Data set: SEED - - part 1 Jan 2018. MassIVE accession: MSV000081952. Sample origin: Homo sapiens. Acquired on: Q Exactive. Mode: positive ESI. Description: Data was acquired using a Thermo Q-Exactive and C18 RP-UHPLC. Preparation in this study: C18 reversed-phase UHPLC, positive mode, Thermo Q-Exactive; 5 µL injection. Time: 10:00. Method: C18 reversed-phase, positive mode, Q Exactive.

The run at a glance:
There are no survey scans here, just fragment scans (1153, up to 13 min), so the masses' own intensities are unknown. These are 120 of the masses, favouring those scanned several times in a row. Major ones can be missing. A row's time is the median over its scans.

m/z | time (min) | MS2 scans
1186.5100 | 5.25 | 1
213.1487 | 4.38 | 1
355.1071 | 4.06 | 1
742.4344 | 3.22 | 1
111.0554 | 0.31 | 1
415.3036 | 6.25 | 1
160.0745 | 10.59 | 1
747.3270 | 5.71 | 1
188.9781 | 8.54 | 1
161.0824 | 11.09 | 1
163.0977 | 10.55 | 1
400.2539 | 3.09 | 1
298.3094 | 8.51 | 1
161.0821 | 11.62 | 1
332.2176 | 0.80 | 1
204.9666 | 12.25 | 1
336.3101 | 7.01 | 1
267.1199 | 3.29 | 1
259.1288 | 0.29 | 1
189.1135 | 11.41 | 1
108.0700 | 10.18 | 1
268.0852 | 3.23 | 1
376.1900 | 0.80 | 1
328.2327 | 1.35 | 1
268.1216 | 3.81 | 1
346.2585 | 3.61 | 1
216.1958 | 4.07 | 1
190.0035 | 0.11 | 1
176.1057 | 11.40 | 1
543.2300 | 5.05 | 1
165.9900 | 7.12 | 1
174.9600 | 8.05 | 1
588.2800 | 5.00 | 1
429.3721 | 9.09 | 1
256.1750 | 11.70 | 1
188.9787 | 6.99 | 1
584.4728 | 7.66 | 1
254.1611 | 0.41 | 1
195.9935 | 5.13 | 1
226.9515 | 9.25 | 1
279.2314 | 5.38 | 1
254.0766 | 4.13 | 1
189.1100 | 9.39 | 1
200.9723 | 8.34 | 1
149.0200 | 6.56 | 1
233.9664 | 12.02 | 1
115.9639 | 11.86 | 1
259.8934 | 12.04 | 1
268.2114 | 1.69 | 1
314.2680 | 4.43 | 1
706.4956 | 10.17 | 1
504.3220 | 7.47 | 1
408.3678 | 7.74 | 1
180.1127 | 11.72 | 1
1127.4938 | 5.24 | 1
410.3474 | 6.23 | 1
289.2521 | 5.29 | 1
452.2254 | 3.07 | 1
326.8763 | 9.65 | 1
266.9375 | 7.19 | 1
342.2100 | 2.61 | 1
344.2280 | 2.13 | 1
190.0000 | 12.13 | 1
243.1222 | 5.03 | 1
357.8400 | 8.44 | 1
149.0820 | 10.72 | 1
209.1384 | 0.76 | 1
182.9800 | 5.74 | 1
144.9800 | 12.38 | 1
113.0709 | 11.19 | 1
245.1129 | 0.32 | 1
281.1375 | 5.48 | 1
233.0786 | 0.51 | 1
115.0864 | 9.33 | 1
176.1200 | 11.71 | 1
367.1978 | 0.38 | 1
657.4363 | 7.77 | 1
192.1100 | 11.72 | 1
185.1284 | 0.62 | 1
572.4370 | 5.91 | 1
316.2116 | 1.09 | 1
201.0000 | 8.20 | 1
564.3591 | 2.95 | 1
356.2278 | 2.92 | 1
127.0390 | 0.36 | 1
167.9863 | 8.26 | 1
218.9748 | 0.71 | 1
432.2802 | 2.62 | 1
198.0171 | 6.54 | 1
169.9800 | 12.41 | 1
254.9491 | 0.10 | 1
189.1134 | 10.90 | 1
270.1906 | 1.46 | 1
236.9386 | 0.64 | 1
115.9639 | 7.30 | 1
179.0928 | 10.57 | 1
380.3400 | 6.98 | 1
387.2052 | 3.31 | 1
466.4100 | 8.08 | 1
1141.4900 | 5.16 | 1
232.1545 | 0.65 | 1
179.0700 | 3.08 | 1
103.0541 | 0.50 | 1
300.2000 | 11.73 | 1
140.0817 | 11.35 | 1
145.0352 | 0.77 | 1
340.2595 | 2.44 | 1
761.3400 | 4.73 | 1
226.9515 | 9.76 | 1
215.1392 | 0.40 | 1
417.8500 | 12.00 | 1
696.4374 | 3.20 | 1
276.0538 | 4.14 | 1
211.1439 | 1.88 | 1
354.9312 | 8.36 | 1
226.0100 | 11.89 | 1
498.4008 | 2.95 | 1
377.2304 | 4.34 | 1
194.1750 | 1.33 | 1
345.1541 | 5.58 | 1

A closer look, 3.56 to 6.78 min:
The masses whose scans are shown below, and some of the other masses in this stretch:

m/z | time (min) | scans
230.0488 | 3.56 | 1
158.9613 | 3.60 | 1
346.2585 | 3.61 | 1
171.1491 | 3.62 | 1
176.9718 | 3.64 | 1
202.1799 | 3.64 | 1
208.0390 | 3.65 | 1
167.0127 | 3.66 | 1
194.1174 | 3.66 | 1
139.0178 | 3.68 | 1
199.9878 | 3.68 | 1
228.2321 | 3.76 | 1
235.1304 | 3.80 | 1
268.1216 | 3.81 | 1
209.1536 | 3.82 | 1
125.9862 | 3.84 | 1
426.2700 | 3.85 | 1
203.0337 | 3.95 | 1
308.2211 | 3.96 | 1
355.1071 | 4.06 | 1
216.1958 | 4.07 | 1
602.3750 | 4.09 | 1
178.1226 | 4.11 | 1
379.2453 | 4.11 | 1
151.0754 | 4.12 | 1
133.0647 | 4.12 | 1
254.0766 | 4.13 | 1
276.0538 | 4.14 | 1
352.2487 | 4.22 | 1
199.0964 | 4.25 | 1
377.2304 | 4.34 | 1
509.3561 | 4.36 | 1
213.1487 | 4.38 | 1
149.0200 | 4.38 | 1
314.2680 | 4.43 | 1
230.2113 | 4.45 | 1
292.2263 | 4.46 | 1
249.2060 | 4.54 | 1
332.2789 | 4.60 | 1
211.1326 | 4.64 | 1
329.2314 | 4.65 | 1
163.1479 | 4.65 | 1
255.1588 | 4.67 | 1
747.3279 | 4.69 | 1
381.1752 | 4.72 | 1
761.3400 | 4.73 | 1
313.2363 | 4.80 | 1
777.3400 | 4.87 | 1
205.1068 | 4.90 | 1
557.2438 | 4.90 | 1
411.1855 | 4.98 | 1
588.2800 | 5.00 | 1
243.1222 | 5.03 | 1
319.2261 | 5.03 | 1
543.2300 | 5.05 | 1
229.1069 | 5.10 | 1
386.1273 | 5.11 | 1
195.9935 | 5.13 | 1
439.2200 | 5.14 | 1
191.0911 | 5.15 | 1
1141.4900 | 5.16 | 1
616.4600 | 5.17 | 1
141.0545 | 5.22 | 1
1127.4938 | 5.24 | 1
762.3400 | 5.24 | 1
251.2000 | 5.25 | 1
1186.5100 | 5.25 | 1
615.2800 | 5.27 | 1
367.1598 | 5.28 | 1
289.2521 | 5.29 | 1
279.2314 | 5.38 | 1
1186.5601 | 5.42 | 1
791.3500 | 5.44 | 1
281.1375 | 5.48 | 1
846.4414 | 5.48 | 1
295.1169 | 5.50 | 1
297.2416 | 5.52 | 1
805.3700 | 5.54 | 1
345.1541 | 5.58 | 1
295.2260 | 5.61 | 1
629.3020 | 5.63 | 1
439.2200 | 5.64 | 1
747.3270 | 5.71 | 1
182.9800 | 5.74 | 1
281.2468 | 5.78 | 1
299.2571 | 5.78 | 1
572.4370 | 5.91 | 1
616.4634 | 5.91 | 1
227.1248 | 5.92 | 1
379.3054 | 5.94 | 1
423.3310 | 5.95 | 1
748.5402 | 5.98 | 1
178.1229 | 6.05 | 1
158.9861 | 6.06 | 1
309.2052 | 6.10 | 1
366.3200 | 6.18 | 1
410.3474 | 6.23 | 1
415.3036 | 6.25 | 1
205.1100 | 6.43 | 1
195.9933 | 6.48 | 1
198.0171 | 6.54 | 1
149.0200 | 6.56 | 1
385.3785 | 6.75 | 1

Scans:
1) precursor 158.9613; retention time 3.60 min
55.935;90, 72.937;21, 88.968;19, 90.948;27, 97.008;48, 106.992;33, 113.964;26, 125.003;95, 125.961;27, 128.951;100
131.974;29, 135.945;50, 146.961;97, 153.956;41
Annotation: Likely salt cluster ion.

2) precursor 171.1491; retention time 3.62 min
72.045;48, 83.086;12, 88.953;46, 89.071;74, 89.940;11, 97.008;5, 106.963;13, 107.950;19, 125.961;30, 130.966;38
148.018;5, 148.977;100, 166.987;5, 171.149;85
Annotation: Ion formula probably C9H19N2O+. Much of the strong signal is not assigned to this ion.

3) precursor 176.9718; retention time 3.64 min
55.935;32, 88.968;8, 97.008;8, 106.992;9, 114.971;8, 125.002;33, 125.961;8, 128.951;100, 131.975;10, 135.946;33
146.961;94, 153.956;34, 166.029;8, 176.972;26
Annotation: Likely inorganic or metal-containing ion.

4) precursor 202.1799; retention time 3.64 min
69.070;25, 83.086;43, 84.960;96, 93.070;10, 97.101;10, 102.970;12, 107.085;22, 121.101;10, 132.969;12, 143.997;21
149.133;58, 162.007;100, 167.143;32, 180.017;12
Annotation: Likely formula C11H20O2 ([M+NH4]+, ion C11H24NO2+). Much of the strong signal is not assigned to this ion.

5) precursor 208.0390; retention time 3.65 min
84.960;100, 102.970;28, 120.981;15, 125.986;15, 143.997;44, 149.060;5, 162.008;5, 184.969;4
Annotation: Likely calcium adduct ion: CaC7H10N3O2+.

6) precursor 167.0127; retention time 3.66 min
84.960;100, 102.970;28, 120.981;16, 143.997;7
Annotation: Likely inorganic or metal-containing ion.

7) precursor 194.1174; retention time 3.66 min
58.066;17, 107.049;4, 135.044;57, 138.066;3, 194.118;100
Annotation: Tentatively (4-carboxyphenyl)methyl-trimethylazanium, C[N+](C)(C)Cc1ccc(C(=O)O)cc1 (C11H16NO2, [M]+).
Peaks: 194.118 = precursor | 135.044 = C8H7O2+ (C3H9N lost) | 107.049 = C7H7O+ (C4H9NO lost) | 58.066 = C3H8N+
Candidates for C11H16NO2 [M]+, with the chance of each: (4-carboxyphenyl)methyl-trimethylazanium, C[N+](C)(C)Cc1ccc(C(=O)O)cc1 (57%) | (3-carboxyphenyl)methyl-trimethylazanium, C[N+](C)(C)Cc1cccc(C(=O)O)c1 (6%) | not listed (37%)

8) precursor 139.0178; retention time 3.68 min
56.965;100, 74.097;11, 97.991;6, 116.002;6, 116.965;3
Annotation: Likely inorganic or metal-containing ion.

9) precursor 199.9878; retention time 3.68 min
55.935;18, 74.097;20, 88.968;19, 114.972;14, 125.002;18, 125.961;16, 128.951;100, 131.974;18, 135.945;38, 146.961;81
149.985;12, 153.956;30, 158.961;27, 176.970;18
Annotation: Likely inorganic or metal-containing ion.

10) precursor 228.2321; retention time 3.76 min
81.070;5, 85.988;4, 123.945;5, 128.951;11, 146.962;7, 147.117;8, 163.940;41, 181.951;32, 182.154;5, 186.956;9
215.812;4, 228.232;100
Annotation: Likely inorganic or metal-containing ion.

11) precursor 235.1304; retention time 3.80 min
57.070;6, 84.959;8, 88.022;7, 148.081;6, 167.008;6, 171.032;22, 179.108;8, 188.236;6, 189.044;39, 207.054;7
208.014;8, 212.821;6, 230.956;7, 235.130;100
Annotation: Ion formula C12H20NaO3+; adduct and structure open. This ion alone may not settle the call.

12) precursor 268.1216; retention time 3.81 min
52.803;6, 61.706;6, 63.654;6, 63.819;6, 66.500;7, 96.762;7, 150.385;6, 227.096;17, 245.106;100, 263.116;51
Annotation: Likely metal adduct ion.

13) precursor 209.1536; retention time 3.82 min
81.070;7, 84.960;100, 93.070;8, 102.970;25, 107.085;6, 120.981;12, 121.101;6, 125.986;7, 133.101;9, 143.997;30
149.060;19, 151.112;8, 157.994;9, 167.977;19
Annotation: Ion formula C13H21O2+; adduct and structure open. This scan alone may not settle the call. Much of the strong signal is not assigned to this ion.

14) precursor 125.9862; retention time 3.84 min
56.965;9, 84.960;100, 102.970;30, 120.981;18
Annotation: Likely calcium adduct ion: CaC3H4NO2+.

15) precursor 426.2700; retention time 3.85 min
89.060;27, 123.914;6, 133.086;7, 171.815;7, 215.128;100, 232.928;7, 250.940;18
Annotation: Small ions: 133.086 C6H13O3+, 89.060 C4H9O2+. Formula candidates: C19H40NO9+, score 0.19. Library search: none.

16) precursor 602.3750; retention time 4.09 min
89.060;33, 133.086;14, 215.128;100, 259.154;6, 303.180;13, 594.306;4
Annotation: Likely formula C27H52O13 ([M+NH4]+, ion C27H56NO13+).
Peaks: 303.180 = C15H27O6+ | 259.154 = C13H23O5+ | 215.128 = C11H19O4+ | 133.086 = C6H13O3+ | 89.060 = C4H9O2+
Candidates for C27H52O13 [M+NH4]+, with the chance of each: O=C(O)CCCCCCCC(=O)OCCOCCOCCOCCOCCOCCOCCOCCOCCO (in silico) (15%) | O=C(CCCCCCCC(=O)OCCOCCOCCOCCOCCO)OCCOCCOCCOCCO (in silico) (7%) | not listed (78%)

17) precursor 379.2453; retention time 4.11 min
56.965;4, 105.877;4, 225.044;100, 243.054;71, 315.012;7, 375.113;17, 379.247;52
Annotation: Likely siloxane background ion.

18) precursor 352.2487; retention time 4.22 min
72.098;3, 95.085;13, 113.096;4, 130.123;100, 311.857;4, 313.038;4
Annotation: Ion formula C20H34NO4+; adduct and structure open. Class: Benzene and substituted derivatives.
Peaks: 130.123 = C7H16NO+ | 113.096 = C7H13O+ | 95.085 = C7H11+

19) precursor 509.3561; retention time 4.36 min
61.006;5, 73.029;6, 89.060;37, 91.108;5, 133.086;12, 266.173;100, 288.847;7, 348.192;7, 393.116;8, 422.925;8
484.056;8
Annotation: Likely formula C13H25NO3 ([2M+Na]+, ion C26H50N2NaO6+). Class: Fatty Acyls. This ion alone may not settle the call.
Peaks: 266.173 = C13H25NNaO3+ | 73.029 = C3H5O2+

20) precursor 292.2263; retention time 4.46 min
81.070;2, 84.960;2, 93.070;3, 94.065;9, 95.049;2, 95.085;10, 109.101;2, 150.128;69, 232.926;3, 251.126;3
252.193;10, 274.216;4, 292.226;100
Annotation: Ion formula probably C18H30NO2+.
Peaks: 292.226 = precursor | 274.216 = C18H28NO+ (H2O lost) | 150.128 = C10H16N+ | 95.085 = C7H11+ | 94.065 = C6H8N+

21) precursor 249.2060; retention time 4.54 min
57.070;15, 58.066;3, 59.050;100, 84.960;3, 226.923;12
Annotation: Ion formula C13H29O4+; adduct and structure open. Class: Organooxygen compounds.
Peaks: 59.050 = C3H7O+ | 57.070 = C4H9+

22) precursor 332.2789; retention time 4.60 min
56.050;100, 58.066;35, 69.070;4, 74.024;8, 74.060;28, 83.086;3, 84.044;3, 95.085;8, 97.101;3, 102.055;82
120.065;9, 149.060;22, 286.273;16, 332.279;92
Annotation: Likely formula C18H37NO4 ([M+H]+, ion C18H38NO4+).
Peaks: 332.279 = precursor | 286.273 = C17H36NO2+ (CH2O2 lost) | 120.065 = C4H10NO3+ | 102.055 = C4H8NO2+ | 95.085 = C7H11+ | 74.060 = C3H8NO+ | 74.024 = C2H4NO2+ | 69.070 = C5H9+ | 58.066 = C3H8N+ | 56.050 = C3H6N+

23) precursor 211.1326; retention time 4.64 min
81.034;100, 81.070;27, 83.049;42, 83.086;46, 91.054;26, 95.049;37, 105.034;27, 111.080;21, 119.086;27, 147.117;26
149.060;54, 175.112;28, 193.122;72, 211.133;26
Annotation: Ion formula C12H19O3+; adduct and structure open.
Peaks: 211.133 = precursor | 193.122 = C12H17O2+ (H2O lost) | 175.112 = C12H15O+ (2 H2O lost) | 149.060 = C9H9O2+ | 147.117 = C11H15+ (CH2O2 + H2O lost) | 119.086 = C9H11+ (C3H8O3 lost) | 111.080 = C7H11O+ | 105.034 = C7H5O+ | 95.049 = C6H7O+ | 91.054 = C7H7+ | 83.086 = C6H11+ | 83.049 = C5H7O+ | 81.070 = C6H9+ | 81.034 = C5H5O+

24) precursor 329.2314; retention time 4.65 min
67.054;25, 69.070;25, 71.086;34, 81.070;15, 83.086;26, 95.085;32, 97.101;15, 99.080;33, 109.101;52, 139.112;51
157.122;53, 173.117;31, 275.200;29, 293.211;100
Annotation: Likely formula C18H32O5 ([M+H]+, ion C18H33O5+).
Peaks: 293.211 = C18H29O3+ (2 H2O lost) | 275.200 = C18H27O2+ (3 H2O lost) | 173.117 = C9H17O3+ | 157.122 = C9H17O2+ | 139.112 = C9H15O+ | 109.101 = C8H13+ | 99.080 = C6H11O+ | 97.101 = C7H13+ | 95.085 = C7H11+ | 83.086 = C6H11+ | 81.070 = C6H9+ | 71.086 = C5H11+ | 69.070 = C5H9+ | 67.054 = C5H7+

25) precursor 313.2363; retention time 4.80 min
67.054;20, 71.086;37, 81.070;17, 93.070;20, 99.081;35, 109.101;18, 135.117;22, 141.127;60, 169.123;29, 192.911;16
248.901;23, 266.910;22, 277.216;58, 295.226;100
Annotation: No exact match. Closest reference: FA 18:2;O ([M+H]+ 297.2424), shifted by +15.9949 (+O). That gives C18H32O4 ([M+H]+). Treat the relationship as a lead only.
Peaks: 295.226 = C18H31O3+ (H2O lost) | 277.216 = C18H29O2+ (2 H2O lost) | 169.123 = C10H17O2+ | 135.117 = C10H15+ | 109.101 = C8H13+ | 99.081 = C6H11O+ | 93.070 = C7H9+ | 81.070 = C6H9+ | 71.086 = C5H11+ | 67.054 = C5H7+

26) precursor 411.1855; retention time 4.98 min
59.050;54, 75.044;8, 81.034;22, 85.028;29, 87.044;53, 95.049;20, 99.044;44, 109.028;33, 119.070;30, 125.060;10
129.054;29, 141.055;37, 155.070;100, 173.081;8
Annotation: Ion formula probably C17H31O11+.
Peaks: 173.081 = C8H13O4+ | 155.070 = C8H11O3+ | 141.055 = C7H9O3+ | 129.054 = C6H9O3+ | 125.060 = C7H9O2+ | 119.070 = C5H11O3+ | 109.028 = C6H5O2+ | 99.044 = C5H7O2+ | 95.049 = C6H7O+ | 87.044 = C4H7O2+ | 85.028 = C4H5O2+ | 81.034 = C5H5O+ | 75.044 = C3H7O2+ | 59.050 = C3H7O+

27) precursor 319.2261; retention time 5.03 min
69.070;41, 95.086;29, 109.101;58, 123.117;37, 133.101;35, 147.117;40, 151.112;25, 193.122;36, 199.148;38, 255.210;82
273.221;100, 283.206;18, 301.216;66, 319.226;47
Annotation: Ion formula C20H31O3+; adduct and structure open. Class: Prenol lipids.
Peaks: 319.226 = precursor | 301.216 = C20H29O2+ (H2O lost) | 283.206 = C20H27O+ (2 H2O lost) | 273.221 = C19H29O+ (CH2O2 lost) | 255.210 = C19H27+ (CH2O2 + H2O lost) | 199.148 = C15H19+ | 193.122 = C12H17O2+ | 151.112 = C10H15O+ | 147.117 = C11H15+ | 133.101 = C10H13+ | 123.117 = C9H15+ | 109.101 = C8H13+ | 95.086 = C7H11+ | 69.070 = C5H9+

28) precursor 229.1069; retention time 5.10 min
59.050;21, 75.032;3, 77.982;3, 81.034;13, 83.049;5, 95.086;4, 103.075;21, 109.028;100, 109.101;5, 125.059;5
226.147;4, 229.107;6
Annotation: Ion formula C11H17O5+; adduct and structure open.
Peaks: 229.107 = precursor | 125.059 = C7H9O2+ | 109.101 = C8H13+ | 109.028 = C6H5O2+ | 103.075 = C5H11O2+ | 83.049 = C5H7O+ | 81.034 = C5H5O+ | 59.050 = C3H7O+

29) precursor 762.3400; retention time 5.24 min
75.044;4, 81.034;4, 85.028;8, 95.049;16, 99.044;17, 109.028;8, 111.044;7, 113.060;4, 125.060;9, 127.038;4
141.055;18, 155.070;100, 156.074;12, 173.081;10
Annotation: Small ions: 155.070 C8H11O3+, 141.055 C7H9O3+, 125.060 C7H9O2+, 111.044 C6H7O2+, 109.028 C6H5O2+, 99.044 C5H7O2+, 95.049 C6H7O+, 85.028 C4H5O2+. No formula scored well. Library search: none.

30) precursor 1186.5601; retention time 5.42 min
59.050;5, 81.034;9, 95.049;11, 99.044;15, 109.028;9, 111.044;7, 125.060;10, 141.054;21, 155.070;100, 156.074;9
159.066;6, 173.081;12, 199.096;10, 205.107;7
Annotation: Small ions: 155.070 C8H11O3+, 141.054 C7H9O3+, 125.060 C7H9O2+, 111.044 C6H7O2+, 109.028 C6H5O2+, 99.044 C5H7O2+, 95.049 C6H7O+, 81.034 C5H5O+, 59.050 C3H7O+. No formula scored well. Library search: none.

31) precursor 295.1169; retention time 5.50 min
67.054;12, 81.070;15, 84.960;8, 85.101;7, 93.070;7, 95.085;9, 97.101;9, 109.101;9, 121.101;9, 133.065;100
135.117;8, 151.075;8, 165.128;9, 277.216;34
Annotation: Losses from the precursor: C6H10O5 to 133.065. Small ions: 165.128 C11H17O+, 135.117 C10H15+, 121.101 C9H13+, 109.101 C8H13+, 97.101 C7H13+, 95.085 C7H11+, 93.070 C7H9+, 85.101 C6H13+, 81.070 C6H9+, 67.054 C5H7+. No formula scored well. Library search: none.

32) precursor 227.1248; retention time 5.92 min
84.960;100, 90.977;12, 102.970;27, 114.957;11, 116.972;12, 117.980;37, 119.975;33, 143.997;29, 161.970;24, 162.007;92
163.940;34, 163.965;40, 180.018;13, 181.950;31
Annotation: No formula scored well. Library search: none.

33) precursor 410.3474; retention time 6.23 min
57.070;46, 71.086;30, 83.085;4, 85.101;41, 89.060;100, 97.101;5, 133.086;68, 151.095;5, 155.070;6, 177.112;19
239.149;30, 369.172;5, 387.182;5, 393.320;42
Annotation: Tentatively 2-[2-[2-[2-(2-undecoxyethoxy)ethoxy]ethoxy]ethoxy]ethanol, CCCCCCCCCCCOCCOCCOCCOCCOCCO or a related isomer (C21H44O6, [M+NH4]+). Class: Organooxygen compounds.
Peaks: 393.320 = C21H45O6+ (NH3 lost) | 239.149 = C10H23O6+ | 155.070 = C8H11O3+ | 97.101 = C7H13+ | 85.101 = C6H13+ | 71.086 = C5H11+ | 57.070 = C4H9+

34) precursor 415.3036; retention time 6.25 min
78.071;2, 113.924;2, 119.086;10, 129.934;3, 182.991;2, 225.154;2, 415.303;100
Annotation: Comes out with scan 33, and the two masses fit one molecule, C21H44O6, as [M+NH4]+ there and [M+Na]+ here. The ion is then C21H44NaO6+.

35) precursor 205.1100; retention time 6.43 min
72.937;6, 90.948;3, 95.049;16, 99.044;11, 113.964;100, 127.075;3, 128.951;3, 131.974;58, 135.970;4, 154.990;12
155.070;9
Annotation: No formula scored well. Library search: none.

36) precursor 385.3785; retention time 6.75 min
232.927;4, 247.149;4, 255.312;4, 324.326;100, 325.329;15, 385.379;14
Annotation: Ion formula probably C23H49N2O2+.
Peaks: 385.379 = precursor | 324.326 = C21H42NO+ (C2H7NO lost)
Candidates for C23H48N2O2 [M+H]+, with the chance of each: N,N-dimethyl-3-(octadecanoylamino)propan-1-amine oxide, CCCCCCCCCCCCCCCCCC(=O)NCCC[N+](C)(C)[O-] (16%) | CC(C)CCCCCCCCCCCCCCC(=O)NCCC[N+](C)(C)[O-] (9%) | N-[3-(2-hydroxyethylamino)propyl]octadecanamide, CCCCCCCCCCCCCCCCCC(=O)NCCCNCCO (6%) | N-[2-(2-hydroxyethylamino)ethyl]nonadecanamide, CCCCCCCCCCCCCCCCCCC(=O)NCCNCCO (5%) | not listed (64%)

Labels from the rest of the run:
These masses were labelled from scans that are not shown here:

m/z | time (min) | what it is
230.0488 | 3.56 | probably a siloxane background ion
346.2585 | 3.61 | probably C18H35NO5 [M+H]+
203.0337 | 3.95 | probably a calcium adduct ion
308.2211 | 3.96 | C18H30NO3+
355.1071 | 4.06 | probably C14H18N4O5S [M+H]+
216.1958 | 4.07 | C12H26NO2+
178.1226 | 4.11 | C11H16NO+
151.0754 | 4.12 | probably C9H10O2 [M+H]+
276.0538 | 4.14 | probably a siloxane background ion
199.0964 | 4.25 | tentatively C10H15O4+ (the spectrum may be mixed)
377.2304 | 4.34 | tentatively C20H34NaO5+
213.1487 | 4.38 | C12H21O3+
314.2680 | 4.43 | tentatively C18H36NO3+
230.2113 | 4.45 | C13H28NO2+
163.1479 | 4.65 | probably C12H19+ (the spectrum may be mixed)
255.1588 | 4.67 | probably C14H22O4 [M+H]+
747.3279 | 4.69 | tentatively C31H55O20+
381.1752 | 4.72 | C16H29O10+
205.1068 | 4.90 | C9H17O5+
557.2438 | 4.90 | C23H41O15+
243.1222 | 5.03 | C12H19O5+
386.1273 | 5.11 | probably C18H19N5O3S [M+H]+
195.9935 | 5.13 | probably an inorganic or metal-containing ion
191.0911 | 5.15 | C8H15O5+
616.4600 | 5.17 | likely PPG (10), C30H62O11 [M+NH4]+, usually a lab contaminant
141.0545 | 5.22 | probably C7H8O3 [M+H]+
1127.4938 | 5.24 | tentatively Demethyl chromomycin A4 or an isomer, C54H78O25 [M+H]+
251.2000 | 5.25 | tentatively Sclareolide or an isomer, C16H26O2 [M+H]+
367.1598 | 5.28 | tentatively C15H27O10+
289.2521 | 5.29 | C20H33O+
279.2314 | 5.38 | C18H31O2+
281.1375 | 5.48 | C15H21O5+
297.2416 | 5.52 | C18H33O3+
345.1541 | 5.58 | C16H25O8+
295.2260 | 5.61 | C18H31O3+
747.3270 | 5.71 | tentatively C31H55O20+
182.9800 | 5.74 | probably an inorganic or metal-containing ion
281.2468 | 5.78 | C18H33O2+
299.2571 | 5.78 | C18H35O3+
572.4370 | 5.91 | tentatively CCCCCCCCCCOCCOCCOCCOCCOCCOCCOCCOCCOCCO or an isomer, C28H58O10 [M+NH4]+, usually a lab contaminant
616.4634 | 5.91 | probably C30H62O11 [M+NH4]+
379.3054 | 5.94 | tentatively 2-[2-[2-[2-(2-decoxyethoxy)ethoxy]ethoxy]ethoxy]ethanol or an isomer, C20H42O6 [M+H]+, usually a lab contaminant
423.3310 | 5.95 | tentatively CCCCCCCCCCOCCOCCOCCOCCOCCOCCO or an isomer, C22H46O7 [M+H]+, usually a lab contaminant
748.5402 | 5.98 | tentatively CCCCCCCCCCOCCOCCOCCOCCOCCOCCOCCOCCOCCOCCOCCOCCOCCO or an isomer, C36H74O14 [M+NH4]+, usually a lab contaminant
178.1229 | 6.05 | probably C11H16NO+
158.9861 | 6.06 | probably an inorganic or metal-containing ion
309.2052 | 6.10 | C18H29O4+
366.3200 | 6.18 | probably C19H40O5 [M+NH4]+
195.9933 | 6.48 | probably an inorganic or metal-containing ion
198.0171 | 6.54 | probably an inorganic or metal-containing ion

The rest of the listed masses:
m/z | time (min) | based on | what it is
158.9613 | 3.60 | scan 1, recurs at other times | probably a salt cluster ion (perhaps background, or a peak's tail)
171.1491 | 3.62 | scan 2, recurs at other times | tentatively C9H19N2O+ (the spectrum may be mixed) (perhaps background, or a peak's tail)
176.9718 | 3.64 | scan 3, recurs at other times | probably an inorganic or metal-containing ion (perhaps background, or a peak's tail)
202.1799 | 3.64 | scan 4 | probably C11H20O2 [M+NH4]+ (the spectrum may be mixed)
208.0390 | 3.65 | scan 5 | probably a calcium adduct ion
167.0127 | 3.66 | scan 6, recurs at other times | probably an inorganic or metal-containing ion (perhaps background, or a peak's tail)
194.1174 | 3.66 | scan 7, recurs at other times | tentatively (4-carboxyphenyl)methyl-trimethylazanium, C11H16NO2 [M]+, usually a lab contaminant (perhaps background, or a peak's tail)
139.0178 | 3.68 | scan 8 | probably an inorganic or metal-containing ion
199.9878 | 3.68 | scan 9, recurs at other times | probably an inorganic or metal-containing ion (perhaps background, or a peak's tail)
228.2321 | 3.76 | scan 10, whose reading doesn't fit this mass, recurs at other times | unknown (perhaps background, or a peak's tail)
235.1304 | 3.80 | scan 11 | probably C12H20NaO3+
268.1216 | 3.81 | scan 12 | probably a metal adduct ion
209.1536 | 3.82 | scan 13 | probably C13H21O2+ (the spectrum may be mixed)
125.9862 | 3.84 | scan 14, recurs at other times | probably a calcium adduct ion (perhaps background, or a peak's tail)
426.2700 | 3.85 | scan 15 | unknown
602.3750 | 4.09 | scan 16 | probably C27H52O13 [M+NH4]+
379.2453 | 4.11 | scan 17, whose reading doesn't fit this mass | unknown
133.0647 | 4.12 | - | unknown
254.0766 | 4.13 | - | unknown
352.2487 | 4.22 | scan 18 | C20H34NO4+
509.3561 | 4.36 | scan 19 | probably C13H25NO3 [2M+Na]+
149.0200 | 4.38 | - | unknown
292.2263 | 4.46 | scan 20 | tentatively C18H30NO2+
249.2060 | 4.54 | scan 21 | C13H29O4+
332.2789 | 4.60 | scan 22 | probably C18H37NO4 [M+H]+
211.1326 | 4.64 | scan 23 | C12H19O3+
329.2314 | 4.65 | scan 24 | probably C18H32O5 [M+H]+
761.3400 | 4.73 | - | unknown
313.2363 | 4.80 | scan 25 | probably C18H32O4 [M+H]+
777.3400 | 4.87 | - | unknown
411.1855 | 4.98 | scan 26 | tentatively C17H31O11+
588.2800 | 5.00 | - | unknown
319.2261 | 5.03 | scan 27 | C20H31O3+
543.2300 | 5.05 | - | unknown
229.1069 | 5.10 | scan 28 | C11H17O5+
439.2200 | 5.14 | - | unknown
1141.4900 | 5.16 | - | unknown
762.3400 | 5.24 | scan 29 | unknown
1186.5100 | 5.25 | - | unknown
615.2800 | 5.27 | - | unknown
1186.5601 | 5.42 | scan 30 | unknown
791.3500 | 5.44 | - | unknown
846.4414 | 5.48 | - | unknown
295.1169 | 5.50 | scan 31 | unknown
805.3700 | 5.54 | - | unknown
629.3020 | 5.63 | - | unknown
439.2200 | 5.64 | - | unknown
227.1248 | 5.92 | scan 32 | unknown
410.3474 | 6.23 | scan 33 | tentatively 2-[2-[2-[2-(2-undecoxyethoxy)ethoxy]ethoxy]ethoxy]ethanol or an isomer, C21H44O6 [M+NH4]+, usually a lab contaminant
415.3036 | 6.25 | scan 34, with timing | probably [M+Na]+ of the molecule that gives 410.3474 (C21H44O6), usually a lab contaminant
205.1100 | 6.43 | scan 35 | unknown
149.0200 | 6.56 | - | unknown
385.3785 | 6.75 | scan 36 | tentatively C23H49N2O2+

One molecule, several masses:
- At 6.23 min, 2 masses probably come from one molecule, tentatively 2-[2-[2-[2-(2-undecoxyethoxy)ethoxy]ethoxy]ethoxy]ethanol or an isomer (C21H44O6), usually a lab contaminant: 410.3474 [M+NH4]+ and 415.3036 [M+Na]+.